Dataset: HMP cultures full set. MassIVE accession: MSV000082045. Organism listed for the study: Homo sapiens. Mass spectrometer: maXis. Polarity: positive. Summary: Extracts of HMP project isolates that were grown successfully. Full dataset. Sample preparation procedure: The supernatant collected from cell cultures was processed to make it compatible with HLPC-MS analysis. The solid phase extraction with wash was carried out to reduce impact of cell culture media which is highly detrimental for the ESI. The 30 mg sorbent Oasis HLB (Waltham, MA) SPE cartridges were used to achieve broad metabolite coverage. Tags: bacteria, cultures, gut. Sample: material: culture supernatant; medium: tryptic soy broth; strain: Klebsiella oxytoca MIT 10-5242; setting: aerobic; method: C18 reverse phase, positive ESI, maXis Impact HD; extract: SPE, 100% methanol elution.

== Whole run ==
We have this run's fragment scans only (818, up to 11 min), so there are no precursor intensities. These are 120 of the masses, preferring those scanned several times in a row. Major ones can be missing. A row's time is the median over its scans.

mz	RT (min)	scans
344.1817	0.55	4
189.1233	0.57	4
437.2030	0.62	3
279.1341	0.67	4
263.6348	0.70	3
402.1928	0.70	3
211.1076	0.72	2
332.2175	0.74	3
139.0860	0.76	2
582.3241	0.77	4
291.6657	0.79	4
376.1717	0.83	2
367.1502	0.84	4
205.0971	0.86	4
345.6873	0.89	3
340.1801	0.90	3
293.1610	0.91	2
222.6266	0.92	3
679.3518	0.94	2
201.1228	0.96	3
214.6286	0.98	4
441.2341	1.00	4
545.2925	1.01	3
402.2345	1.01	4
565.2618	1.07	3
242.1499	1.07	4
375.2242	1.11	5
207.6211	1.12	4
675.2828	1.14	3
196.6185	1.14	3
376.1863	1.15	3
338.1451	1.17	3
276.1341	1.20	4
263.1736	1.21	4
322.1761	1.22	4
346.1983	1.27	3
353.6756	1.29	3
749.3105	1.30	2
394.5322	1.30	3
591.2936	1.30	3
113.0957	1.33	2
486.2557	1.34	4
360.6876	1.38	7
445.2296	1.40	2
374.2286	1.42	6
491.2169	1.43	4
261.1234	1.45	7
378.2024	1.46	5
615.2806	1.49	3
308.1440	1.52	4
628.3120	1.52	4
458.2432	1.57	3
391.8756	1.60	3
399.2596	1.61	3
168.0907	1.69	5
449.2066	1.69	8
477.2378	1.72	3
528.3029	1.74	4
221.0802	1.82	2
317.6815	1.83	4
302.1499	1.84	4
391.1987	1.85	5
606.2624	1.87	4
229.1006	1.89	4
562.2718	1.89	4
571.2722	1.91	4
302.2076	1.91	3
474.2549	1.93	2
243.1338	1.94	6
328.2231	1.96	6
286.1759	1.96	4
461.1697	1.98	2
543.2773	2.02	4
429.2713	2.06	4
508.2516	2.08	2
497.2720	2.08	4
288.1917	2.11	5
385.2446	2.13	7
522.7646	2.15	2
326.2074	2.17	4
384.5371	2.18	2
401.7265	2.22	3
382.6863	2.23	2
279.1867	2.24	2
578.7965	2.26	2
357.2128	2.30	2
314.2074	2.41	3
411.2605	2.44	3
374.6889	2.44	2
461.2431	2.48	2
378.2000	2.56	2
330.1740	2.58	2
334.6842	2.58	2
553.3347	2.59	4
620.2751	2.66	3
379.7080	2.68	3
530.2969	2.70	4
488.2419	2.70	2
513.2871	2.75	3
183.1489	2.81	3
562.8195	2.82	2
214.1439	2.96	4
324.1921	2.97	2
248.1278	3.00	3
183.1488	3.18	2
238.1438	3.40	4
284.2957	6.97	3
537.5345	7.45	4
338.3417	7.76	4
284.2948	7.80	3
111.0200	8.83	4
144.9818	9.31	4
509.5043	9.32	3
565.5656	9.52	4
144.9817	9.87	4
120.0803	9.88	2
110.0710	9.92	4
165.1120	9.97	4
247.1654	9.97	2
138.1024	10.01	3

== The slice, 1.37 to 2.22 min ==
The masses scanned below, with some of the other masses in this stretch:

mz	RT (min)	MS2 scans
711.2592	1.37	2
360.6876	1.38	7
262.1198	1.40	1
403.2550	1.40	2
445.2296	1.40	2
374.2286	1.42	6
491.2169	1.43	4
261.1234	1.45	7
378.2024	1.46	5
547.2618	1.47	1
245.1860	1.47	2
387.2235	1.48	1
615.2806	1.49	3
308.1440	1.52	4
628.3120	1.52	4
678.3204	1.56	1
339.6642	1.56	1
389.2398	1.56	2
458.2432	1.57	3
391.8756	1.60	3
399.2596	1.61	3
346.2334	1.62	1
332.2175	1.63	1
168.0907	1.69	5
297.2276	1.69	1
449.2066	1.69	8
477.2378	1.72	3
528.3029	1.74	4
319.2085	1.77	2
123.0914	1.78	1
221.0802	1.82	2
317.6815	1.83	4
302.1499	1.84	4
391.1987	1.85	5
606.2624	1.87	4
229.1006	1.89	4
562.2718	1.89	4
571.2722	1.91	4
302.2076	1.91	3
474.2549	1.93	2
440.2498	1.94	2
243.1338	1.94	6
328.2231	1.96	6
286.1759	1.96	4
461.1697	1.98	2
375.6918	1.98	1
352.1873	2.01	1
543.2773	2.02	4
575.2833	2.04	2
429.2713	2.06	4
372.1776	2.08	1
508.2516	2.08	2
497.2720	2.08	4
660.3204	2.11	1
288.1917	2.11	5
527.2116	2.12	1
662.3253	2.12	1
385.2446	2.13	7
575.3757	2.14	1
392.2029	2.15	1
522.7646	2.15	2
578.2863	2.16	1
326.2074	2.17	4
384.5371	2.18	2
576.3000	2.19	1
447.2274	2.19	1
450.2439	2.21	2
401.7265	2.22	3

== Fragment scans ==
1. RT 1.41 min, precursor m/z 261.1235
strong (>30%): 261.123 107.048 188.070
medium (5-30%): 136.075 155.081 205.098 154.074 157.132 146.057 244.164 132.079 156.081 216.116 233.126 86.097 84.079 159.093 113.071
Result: [M+H]+ of C14H16N2O3; probably cyclo(tyrosyl-prolyl), O=C1NC(Cc2ccc(O)cc2)C(=O)N2CCCC12 or a near isomer. Class: Carboxylic acids and derivatives.
Peaks:
  84.079 C5H10N+
  86.097 C5H12N+
  107.048 C7H7O+
  113.071 C5H9N2O+
  136.075 C8H10NO+
  154.074 C7H10N2O2+•
  155.081 C7H11N2O2+
  156.081 C11H10N+
  188.070 C11H10NO2+ (C3H7NO lost)
  233.126 C13H17N2O2+ (CO lost)
  261.123 C14H17N2O3+ (precursor)

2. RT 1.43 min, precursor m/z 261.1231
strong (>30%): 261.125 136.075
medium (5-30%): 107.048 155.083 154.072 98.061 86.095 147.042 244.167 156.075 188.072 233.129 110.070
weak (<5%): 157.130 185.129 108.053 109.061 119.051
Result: Composition C14H17N2O3+; not identified further. This scan alone may not settle the call.

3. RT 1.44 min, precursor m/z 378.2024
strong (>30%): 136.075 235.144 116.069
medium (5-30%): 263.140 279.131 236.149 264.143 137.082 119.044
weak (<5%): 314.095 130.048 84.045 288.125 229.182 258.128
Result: Tentatively Tyr-Val-Pro, CC(C)C(NC(=O)C(N)Cc1ccc(O)cc1)C(=O)N1CCCC1C(=O)O or a related isomer (C19H27N3O5, [M+H]+). Class: Carboxylic acids and derivatives.
Peaks:
  84.045 C4H6NO+
  116.069 C5H10NO2+
  119.044 C3H7N2O3+
  130.048 C5H8NO3+
  136.075 C8H10NO+
  235.144 C13H19N2O2+
  279.131 C14H19N2O4+ (C5H9NO lost)

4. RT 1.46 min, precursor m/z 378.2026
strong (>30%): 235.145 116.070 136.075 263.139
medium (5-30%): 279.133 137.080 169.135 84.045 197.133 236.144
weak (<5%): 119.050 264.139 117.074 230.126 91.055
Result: Tentatively Tyr-Val-Pro, CC(C)C(NC(=O)C(N)Cc1ccc(O)cc1)C(=O)N1CCCC1C(=O)O or a related isomer (C19H27N3O5, [M+H]+).
Peaks:
  84.045 C4H6NO+
  116.070 C5H10NO2+
  136.075 C8H10NO+
  197.133 C15H17+
  230.126 C13H16N3O+
  235.145 C13H19N2O2+
  236.144 C17H18N+
  263.139 C14H19N2O3+
  264.139 C18H18NO+
  279.133 C14H19N2O4+ (C5H9NO lost)

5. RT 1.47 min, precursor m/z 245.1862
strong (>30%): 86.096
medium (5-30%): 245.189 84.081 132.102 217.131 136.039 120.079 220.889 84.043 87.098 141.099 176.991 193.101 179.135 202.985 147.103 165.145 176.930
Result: Ion C12H25N2O3+, likely [M+H]+ of C12H24N2O3; structure open.
Chance of each structure for C12H24N2O3 [M+H]+:
  Leucylleucine, CC(C)CC(N)C(=O)NC(CC(C)C)C(=O)O (0.12)
  H-Leu-Ile-OH, CCC(C)C(NC(=O)C(N)CC(C)C)C(=O)O (0.08)
  H-Ile-Leu-OH, CCC(C)C(N)C(=O)NC(CC(C)C)C(=O)O (0.03)
  other (0.77)
Peaks:
  84.043 C4H6NO+
  84.081 C5H10N+
  86.096 C5H12N+
  132.102 C6H14NO2+

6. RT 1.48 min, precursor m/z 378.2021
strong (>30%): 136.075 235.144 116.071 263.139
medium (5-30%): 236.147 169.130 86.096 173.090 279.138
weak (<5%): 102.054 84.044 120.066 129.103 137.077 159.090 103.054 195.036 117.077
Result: Ion C19H28N3O5+, likely [M+H]+ of C19H27N3O5; structure open. Class: Carboxylic acids and derivatives.
Chance of each structure for C19H27N3O5 [M+H]+:
  Val-Tyr-Pro, CC(C)C(N)C(=O)NC(Cc1ccc(O)cc1)C(=O)N1CCCC1C(=O)O (0.27)
  Tyr-Val-Pro, CC(C)C(NC(=O)C(N)Cc1ccc(O)cc1)C(=O)N1CCCC1C(=O)O (0.20)
  other (0.53)
Peaks:
  84.044 C4H6NO+
  86.096 C5H12N+
  102.054 C4H8NO2+
  116.071 C5H10NO2+
  136.075 C8H10NO+
  235.144 C13H19N2O2+
  263.139 C14H19N2O3+

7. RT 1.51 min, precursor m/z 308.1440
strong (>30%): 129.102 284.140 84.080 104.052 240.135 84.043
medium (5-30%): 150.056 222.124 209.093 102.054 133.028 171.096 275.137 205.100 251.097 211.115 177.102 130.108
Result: Small ions: 102.054 C4H8NO2+, 84.080 C5H10N+. Often a marker: 84.080 (lysine or pipecolate immonium); isomers are possible. Formula: undetermined. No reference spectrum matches.

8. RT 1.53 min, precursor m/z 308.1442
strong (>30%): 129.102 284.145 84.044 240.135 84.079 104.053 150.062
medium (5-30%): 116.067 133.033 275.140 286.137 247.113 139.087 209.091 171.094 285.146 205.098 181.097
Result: Small ions: 139.087 C7H11N2O+, 84.079 C5H10N+, 84.044 C4H6NO+. Often a marker: 84.079 (lysine or pipecolate immonium), 84.044 (glutamate or glutamine fragment); isomers are possible. Formula: undetermined. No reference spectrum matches.

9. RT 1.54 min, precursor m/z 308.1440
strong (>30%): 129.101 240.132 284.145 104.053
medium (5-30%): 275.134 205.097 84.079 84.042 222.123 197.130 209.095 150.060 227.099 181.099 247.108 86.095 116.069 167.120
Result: Small ions: 116.069 C5H10NO2+, 84.079 C5H10N+. Often a marker: 84.079 (lysine or pipecolate immonium); isomers are possible. Formula: undetermined. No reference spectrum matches.

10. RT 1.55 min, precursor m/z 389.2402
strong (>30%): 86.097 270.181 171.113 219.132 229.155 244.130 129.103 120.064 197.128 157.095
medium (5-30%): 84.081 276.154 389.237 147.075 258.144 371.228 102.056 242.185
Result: Ion formula probably C17H33N4O6+.
Chance of each structure for C17H32N4O6 [M+H]+:
  CC(C)CC(N)C(=O)NCC(=O)NC(C(=O)NC(C(=O)O)C(C)O)C(C)C (in silico) (0.06)
  CC(N)C(=O)NC(C(=O)NC(C(=O)NC(C(=O)O)C(C)O)C(C)C)C(C)C (0.04)
  CCC(C)C(N)C(=O)NCC(=O)NC(C(=O)NC(C(=O)O)C(C)O)C(C)C (in silico) (0.03)
  other (0.87)
Peaks:
  84.081 C5H10N+
  86.097 C5H12N+
  129.103 C6H13N2O+
  147.075 C5H11N2O3+
  171.113 C8H15N2O2+
  197.128 C10H17N2O2+
  219.132 C9H19N2O4+
  229.155 C11H21N2O3+
  242.185 C12H24N3O2+
  258.144 C11H20N3O4+
  270.181 C13H24N3O3+
  276.154 C11H22N3O5+
  371.228 C17H31N4O5+ (H2O lost)
  389.237 C17H33N4O6+ (precursor)

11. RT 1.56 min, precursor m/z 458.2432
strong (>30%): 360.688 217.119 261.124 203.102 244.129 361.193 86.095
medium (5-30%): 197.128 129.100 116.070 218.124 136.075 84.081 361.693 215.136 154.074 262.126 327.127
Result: Small ions: 116.070 C5H10NO2+, 86.095 C5H12N+, 84.081 C5H10N+. Often a marker: 86.095 (leucine or isoleucine immonium); isomers are possible. Formula: undetermined. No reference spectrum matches.

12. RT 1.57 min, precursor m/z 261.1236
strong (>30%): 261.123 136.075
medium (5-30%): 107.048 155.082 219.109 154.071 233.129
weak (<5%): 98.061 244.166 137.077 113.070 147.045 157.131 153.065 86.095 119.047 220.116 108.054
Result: Tentatively cyclo(tyrosyl-prolyl), O=C1NC(Cc2ccc(O)cc2)C(=O)N2CCCC12 or a related isomer (C14H16N2O3, [M+H]+). This scan alone may not settle the call.
Peaks:
  98.061 C5H8NO+
  113.070 C5H9N2O+
  136.075 C8H10NO+
  153.065 C7H9N2O2+
  155.082 C7H11N2O2+
  233.129 C13H17N2O2+ (CO lost)
  261.123 C14H17N2O3+ (precursor)

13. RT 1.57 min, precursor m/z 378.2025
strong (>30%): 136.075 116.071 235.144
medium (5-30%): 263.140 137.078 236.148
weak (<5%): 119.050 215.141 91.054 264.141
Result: Ion C19H28N3O5+, likely [M+H]+ of C19H27N3O5; structure open. Class: Carboxylic acids and derivatives.
Chance of each structure for C19H27N3O5 [M+H]+:
  Val-Tyr-Pro, CC(C)C(N)C(=O)NC(Cc1ccc(O)cc1)C(=O)N1CCCC1C(=O)O (0.27)
  Tyr-Val-Pro, CC(C)C(NC(=O)C(N)Cc1ccc(O)cc1)C(=O)N1CCCC1C(=O)O (0.20)
  other (0.53)
Peaks:
  91.054 C7H7+
  116.071 C5H10NO2+
  119.050 C8H7O+
  136.075 C8H10NO+
  235.144 C13H19N2O2+

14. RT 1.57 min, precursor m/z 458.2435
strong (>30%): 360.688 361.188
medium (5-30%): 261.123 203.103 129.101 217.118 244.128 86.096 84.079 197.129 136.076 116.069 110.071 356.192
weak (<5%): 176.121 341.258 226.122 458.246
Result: Small ions: 116.069 C5H10NO2+, 86.096 C5H12N+. Formula: undetermined. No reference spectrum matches.

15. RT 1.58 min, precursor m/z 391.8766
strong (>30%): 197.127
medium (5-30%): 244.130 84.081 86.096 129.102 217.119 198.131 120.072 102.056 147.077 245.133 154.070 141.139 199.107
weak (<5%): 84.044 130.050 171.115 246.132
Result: Small ions: 141.139 C8H17N2+, 102.056 C4H8NO2+, 86.096 C5H12N+, 84.081 C5H10N+. Often a marker: 86.096 (leucine or isoleucine immonium), 84.081 (lysine or pipecolate immonium); isomers are possible. Formula: undetermined. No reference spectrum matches.

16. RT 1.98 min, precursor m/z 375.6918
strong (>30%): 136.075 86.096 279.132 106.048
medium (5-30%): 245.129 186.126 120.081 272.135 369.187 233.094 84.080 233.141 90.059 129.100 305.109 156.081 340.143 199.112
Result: Small ions: 156.081 C11H10N+, 120.081 C8H10N+, 86.096 C5H12N+, 84.080 C5H10N+. Often a marker: 120.081 (phenylalanine immonium), 86.096 (leucine or isoleucine immonium), 84.080 (lysine or pipecolate immonium); isomers are possible. Formula: undetermined. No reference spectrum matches.

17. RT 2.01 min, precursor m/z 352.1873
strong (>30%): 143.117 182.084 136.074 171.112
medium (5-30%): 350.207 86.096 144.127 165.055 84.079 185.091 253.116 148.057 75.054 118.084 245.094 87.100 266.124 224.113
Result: Tentatively Gly-Leu-Tyr, CC(C)CC(NC(=O)CN)C(=O)NC(Cc1ccc(O)cc1)C(=O)O or a related isomer (C17H25N3O5, [M+H]+).
Chance of each structure for C17H25N3O5 [M+H]+:
  Gly-Leu-Tyr, CC(C)CC(NC(=O)CN)C(=O)NC(Cc1ccc(O)cc1)C(=O)O (0.29)
  Gly-Ile-Tyr, CCC(C)C(NC(=O)CN)C(=O)NC(Cc1ccc(O)cc1)C(=O)O (0.16)
  other (0.55)
Peaks:
  75.054 C2H7N2O+
  84.079 C5H10N+
  86.096 C5H12N+
  136.074 C8H10NO+
  143.117 C7H15N2O+
  165.055 C9H9O3+
  171.112 C8H15N2O2+
  182.084 C12H10N2+•
  185.091 C8H13N2O3+
  253.116 C12H17N2O4+ (C5H9NO lost)

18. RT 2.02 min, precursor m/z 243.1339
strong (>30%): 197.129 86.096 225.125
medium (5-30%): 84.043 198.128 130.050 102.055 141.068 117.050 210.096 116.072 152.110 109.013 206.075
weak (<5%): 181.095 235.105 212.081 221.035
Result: Ion C11H19N2O4+, likely [M+H]+ of C11H18N2O4; structure open. This scan alone may not settle the call.
Peaks:
  86.096 C5H12N+
  102.055 C4H8NO2+
  130.050 C5H8NO3+
  197.129 C10H17N2O2+ (CH2O2 lost)

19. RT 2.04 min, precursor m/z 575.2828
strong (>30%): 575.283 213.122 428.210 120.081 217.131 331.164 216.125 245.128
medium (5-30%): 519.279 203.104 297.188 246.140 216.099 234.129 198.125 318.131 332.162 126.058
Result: Tentatively NC(=O)CCC(NC(=O)C1CCCN1C(=O)C1CCCN1C(=O)C(N)Cc1ccccc1)C(=O)NC(CO)C(=O)O or a related isomer (C27H38N6O8, [M+H]+).
Peaks:
  120.081 C8H10N+
  203.104 C9H11N6+
  213.122 C10H17N2O3+
  216.125 C11H14N5+
  245.128 C14H17N2O2+
  246.140 C19H18+•
  331.164 C18H23N2O4+
  519.279 C26H39N4O7+ (CN2O lost)
  575.283 C27H39N6O8+ (precursor)

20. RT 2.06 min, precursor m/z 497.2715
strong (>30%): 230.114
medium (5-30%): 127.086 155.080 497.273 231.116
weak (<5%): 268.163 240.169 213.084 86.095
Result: Tentatively CCC(C)C(NC(=O)C1CCCN1C(=O)CN)C(=O)N1CCCC1C(=O)NC(CC(N)=O)C(=O)O or a related isomer (C22H36N6O7, [M+H]+). Class: Polypeptides.
Peaks:
  127.086 C6H11N2O+
  155.080 C7H11N2O2+
  240.169 C12H22N3O2+
  497.273 C22H37N6O7+ (precursor)

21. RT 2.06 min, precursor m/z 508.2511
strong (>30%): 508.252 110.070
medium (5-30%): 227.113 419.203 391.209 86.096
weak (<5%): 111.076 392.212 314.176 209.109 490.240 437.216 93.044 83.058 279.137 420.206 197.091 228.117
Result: Ion C22H34N7O7+, likely [M+H]+ of C22H33N7O7; structure open. Class: Polypeptides.
Chance of each structure for C22H33N7O7 [M+H]+:
  CC(C)CC(NC(=O)CNC(=O)C1CCC(=O)N1)C(=O)NC(Cc1cnc[nH]1)C(=O)NC(C)C(=O)O (in silico) (0.12)
  CCC(C)C(NC(=O)CNC(=O)C1CCC(=O)N1)C(=O)NC(Cc1cnc[nH]1)C(=O)NC(C)C(=O)O (in silico) (0.07)
  other (0.81)
Peaks:
  86.096 C5H12N+
  93.044 C5H5N2+
  110.070 C5H8N3+
  391.209 C18H27N6O4+
  419.203 C19H27N6O5+ (C3H7NO2 lost)
  490.240 C22H32N7O6+ (H2O lost)
  508.252 C22H34N7O7+ (precursor)

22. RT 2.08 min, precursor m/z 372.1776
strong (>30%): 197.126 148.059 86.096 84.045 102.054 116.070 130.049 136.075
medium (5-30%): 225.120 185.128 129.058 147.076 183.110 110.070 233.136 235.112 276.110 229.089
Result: Ion formula probably C16H26N3O7+. This scan alone may not settle the call.
Peaks:
  84.045 C4H6NO+
  86.096 C5H12N+
  102.054 C4H8NO2+
  110.070 C5H8N3+
  116.070 C5H10NO2+
  129.058 C9H7N+•
  130.049 C5H8NO3+
  136.075 C8H10NO+
  147.076 C5H11N2O3+
  185.128 C9H17N2O2+
  276.110 C14H16N2O4+•

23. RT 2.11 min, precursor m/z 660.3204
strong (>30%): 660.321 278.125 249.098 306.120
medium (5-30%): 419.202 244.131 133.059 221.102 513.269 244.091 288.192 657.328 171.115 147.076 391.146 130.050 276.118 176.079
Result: Ion C27H46N7O12+, likely [M+H]+ of C27H45N7O12; structure open. This scan alone may not settle the call.
Peaks:
  130.050 C5H8NO3+
  147.076 C5H11N2O3+
  244.091 C9H14N3O5+
  660.321 C27H46N7O12+ (precursor)

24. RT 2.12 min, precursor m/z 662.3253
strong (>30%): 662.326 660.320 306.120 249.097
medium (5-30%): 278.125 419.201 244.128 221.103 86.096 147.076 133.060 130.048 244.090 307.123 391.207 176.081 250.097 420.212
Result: Ion formula probably C29H44N9O9+.
Peaks:
  86.096 C5H12N+
  133.060 C4H9N2O3+
  147.076 C5H11N2O3+
  176.081 C9H10N3O+
  221.103 C10H13N4O2+
  250.097 C15H12N3O+
  278.125 C12H16N5O3+

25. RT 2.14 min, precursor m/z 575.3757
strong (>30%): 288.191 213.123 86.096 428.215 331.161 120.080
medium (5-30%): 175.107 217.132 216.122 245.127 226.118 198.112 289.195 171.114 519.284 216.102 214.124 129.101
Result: Possibly a dimer of the ion at 288.191. Small ions: 120.080 C8H10N+, 86.096 C5H12N+. Often a marker: 120.080 (phenylalanine immonium), 86.096 (leucine or isoleucine immonium); isomers are possible. Formula: undetermined. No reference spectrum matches.

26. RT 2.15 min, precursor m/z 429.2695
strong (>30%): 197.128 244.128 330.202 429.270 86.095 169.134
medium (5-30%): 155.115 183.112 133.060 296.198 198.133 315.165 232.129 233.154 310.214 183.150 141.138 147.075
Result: Ion formula probably C20H37N4O6+.
Peaks:
  86.095 C5H12N+
  133.060 C4H9N2O3+
  141.138 C8H17N2+
  183.112 C9H15N2O2+
  197.128 C10H17N2O2+
  232.129 C9H18N3O4+
  233.154 C15H21O2+
  244.128 C10H18N3O4+
  315.165 C13H23N4O5+
  330.202 C15H28N3O5+ (C5H9NO lost)
  429.270 C20H37N4O6+ (precursor)

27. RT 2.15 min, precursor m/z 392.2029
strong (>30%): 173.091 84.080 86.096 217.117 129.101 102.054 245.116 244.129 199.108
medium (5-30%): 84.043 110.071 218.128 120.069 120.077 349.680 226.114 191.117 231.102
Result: Small ions: 102.054 C4H8NO2+, 86.096 C5H12N+, 84.080 C5H10N+. Often a marker: 86.096 (leucine or isoleucine immonium), 84.080 (lysine or pipecolate immonium); isomers are possible. Candidate ion formulas, none certain: C16H30N3O8+, score 0.13. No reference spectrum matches.

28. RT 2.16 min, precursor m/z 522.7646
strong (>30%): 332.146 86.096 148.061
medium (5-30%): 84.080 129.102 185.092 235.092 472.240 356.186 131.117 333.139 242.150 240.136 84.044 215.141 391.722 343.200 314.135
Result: Small ions: 86.096 C5H12N+, 84.080 C5H10N+, 84.044 C4H6NO+. Often a marker: 86.096 (leucine or isoleucine immonium), 84.080 (lysine or pipecolate immonium), 84.044 (glutamate or glutamine fragment); isomers are possible. Formula: undetermined. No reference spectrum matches.

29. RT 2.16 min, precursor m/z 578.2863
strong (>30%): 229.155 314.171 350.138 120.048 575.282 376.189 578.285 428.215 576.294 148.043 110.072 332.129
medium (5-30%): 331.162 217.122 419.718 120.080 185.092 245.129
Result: Ion C24H44N5O9S+, likely [M+H]+ of C24H43N5O9S; structure open.
Chance of each structure for C24H43N5O9S [M+H]+:
  CC(C)CC(NC(=O)C1CCCN1C(=O)C(CCS(C)=O)NC(=O)C(NC(=O)C(N)C(C)O)C(C)O)C(=O)O (in silico) (0.07)
  CCC(C)C(NC(=O)C1CCCN1C(=O)C(CCS(C)=O)NC(=O)C(NC(=O)C(N)C(C)O)C(C)O)C(=O)O (in silico) (0.03)
  other (0.90)
Peaks:
  110.072 C5H8N3+
  120.048 C4H10NOS+
  120.080 C8H10N+
  148.043 C5H10NO2S+
  185.092 C8H13N2O3+
  217.122 C14H17O2+
  229.155 C11H21N2O3+
  350.138 C13H24N3O6S+
  376.189 C16H30N3O5S+
  578.285 C24H44N5O9S+ (precursor)

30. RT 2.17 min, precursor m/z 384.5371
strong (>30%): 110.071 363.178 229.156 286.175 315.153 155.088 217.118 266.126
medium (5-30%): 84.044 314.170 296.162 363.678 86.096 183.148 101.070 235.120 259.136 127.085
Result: Small ions: 101.070 C4H9N2O+, 86.096 C5H12N+, 84.044 C4H6NO+. Often a marker: 86.096 (leucine or isoleucine immonium), 84.044 (glutamate or glutamine fragment); isomers are possible. Formula: undetermined. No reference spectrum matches.

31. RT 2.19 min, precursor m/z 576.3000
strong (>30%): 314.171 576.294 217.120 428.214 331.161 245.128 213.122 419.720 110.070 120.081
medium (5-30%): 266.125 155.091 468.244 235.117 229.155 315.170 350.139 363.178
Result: Ion formula probably C28H42N5O8+. This scan alone may not settle the call.
Peaks:
  110.070 C5H8N3+
  120.081 C8H10N+
  155.091 C6H11N4O+
  213.122 C10H17N2O3+
  217.120 C12H15N3O+•
  229.155 C11H21N2O3+
  245.128 C14H17N2O2+
  266.125 C11H16N5O3+
  314.171 C14H24N3O5+
  315.170 C18H23N2O3+
  331.161 C13H23N4O6+
  363.178 C20H27O6+
  576.294 C28H42N5O8+ (precursor)

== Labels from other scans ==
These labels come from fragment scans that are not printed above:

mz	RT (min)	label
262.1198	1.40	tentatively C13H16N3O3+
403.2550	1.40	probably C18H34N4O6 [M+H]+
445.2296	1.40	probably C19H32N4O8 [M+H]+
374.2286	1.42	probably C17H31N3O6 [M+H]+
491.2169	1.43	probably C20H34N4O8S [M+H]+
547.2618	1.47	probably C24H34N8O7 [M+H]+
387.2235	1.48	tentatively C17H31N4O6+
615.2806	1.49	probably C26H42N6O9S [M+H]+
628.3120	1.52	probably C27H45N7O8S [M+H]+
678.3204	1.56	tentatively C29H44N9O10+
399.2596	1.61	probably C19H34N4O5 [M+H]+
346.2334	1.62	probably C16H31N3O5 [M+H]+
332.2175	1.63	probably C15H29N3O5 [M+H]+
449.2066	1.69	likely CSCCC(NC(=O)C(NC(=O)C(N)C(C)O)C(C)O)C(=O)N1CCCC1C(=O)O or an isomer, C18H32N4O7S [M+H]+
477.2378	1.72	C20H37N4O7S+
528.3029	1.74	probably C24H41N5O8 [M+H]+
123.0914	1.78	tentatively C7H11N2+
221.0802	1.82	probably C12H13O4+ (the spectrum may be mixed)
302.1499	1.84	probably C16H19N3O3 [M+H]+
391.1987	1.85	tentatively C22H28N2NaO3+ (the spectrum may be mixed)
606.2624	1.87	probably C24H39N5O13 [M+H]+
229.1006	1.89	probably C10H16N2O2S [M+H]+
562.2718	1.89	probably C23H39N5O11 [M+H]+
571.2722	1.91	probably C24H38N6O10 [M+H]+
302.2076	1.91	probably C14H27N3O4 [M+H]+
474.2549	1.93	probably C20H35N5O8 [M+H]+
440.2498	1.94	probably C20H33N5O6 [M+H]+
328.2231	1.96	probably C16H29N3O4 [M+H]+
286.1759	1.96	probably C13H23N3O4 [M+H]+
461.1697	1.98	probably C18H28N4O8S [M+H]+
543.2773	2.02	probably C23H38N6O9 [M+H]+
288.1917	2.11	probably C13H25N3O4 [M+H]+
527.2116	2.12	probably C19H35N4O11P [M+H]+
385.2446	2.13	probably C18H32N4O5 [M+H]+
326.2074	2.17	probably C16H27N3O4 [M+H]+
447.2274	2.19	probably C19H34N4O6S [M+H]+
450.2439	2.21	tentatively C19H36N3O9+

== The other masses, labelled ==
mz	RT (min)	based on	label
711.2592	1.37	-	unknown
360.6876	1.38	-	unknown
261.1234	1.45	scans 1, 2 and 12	likely cyclo(tyrosyl-prolyl) or an isomer, C14H16N2O3 [M+H]+
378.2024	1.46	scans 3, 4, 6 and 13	tentatively Tyr-Val-Pro or an isomer, C19H27N3O5 [M+H]+
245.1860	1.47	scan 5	probably C12H24N2O3 [M+H]+
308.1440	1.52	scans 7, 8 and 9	unknown
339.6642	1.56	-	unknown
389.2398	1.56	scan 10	tentatively C17H33N4O6+
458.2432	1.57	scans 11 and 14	unknown
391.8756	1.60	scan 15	unknown
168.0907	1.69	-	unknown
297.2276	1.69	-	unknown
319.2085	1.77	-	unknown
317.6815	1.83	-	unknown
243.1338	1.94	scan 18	probably C11H18N2O4 [M+H]+
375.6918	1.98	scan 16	unknown
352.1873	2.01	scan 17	tentatively Gly-Leu-Tyr or an isomer, C17H25N3O5 [M+H]+
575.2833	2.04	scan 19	tentatively NC(=O)CCC(NC(=O)C1CCCN1C(=O)C1CCCN1C(=O)C(N)Cc1ccccc1)C(=O)NC(CO)C(=O)O or an isomer, C27H38N6O8 [M+H]+
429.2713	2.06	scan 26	tentatively C20H37N4O6+
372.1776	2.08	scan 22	tentatively C16H26N3O7+
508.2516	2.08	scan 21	probably C22H33N7O7 [M+H]+
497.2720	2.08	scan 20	tentatively CCC(C)C(NC(=O)C1CCCN1C(=O)CN)C(=O)N1CCCC1C(=O)NC(CC(N)=O)C(=O)O or an isomer, C22H36N6O7 [M+H]+
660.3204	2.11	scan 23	probably C27H45N7O12 [M+H]+
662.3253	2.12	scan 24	tentatively C29H44N9O9+
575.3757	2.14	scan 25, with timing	probably [2M+H]+ of the molecule that gives 288.1917 (C13H25N3O4)
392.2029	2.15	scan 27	unknown
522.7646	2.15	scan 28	unknown
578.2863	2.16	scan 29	probably C24H43N5O9S [M+H]+
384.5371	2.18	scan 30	unknown
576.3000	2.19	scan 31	tentatively C28H42N5O8+
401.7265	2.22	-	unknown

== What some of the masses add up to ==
- At 2.11 min, 2 masses probably come from one molecule, C13H25N3O4: 288.1917 [M+H]+ and 575.3757 [2M+H]+.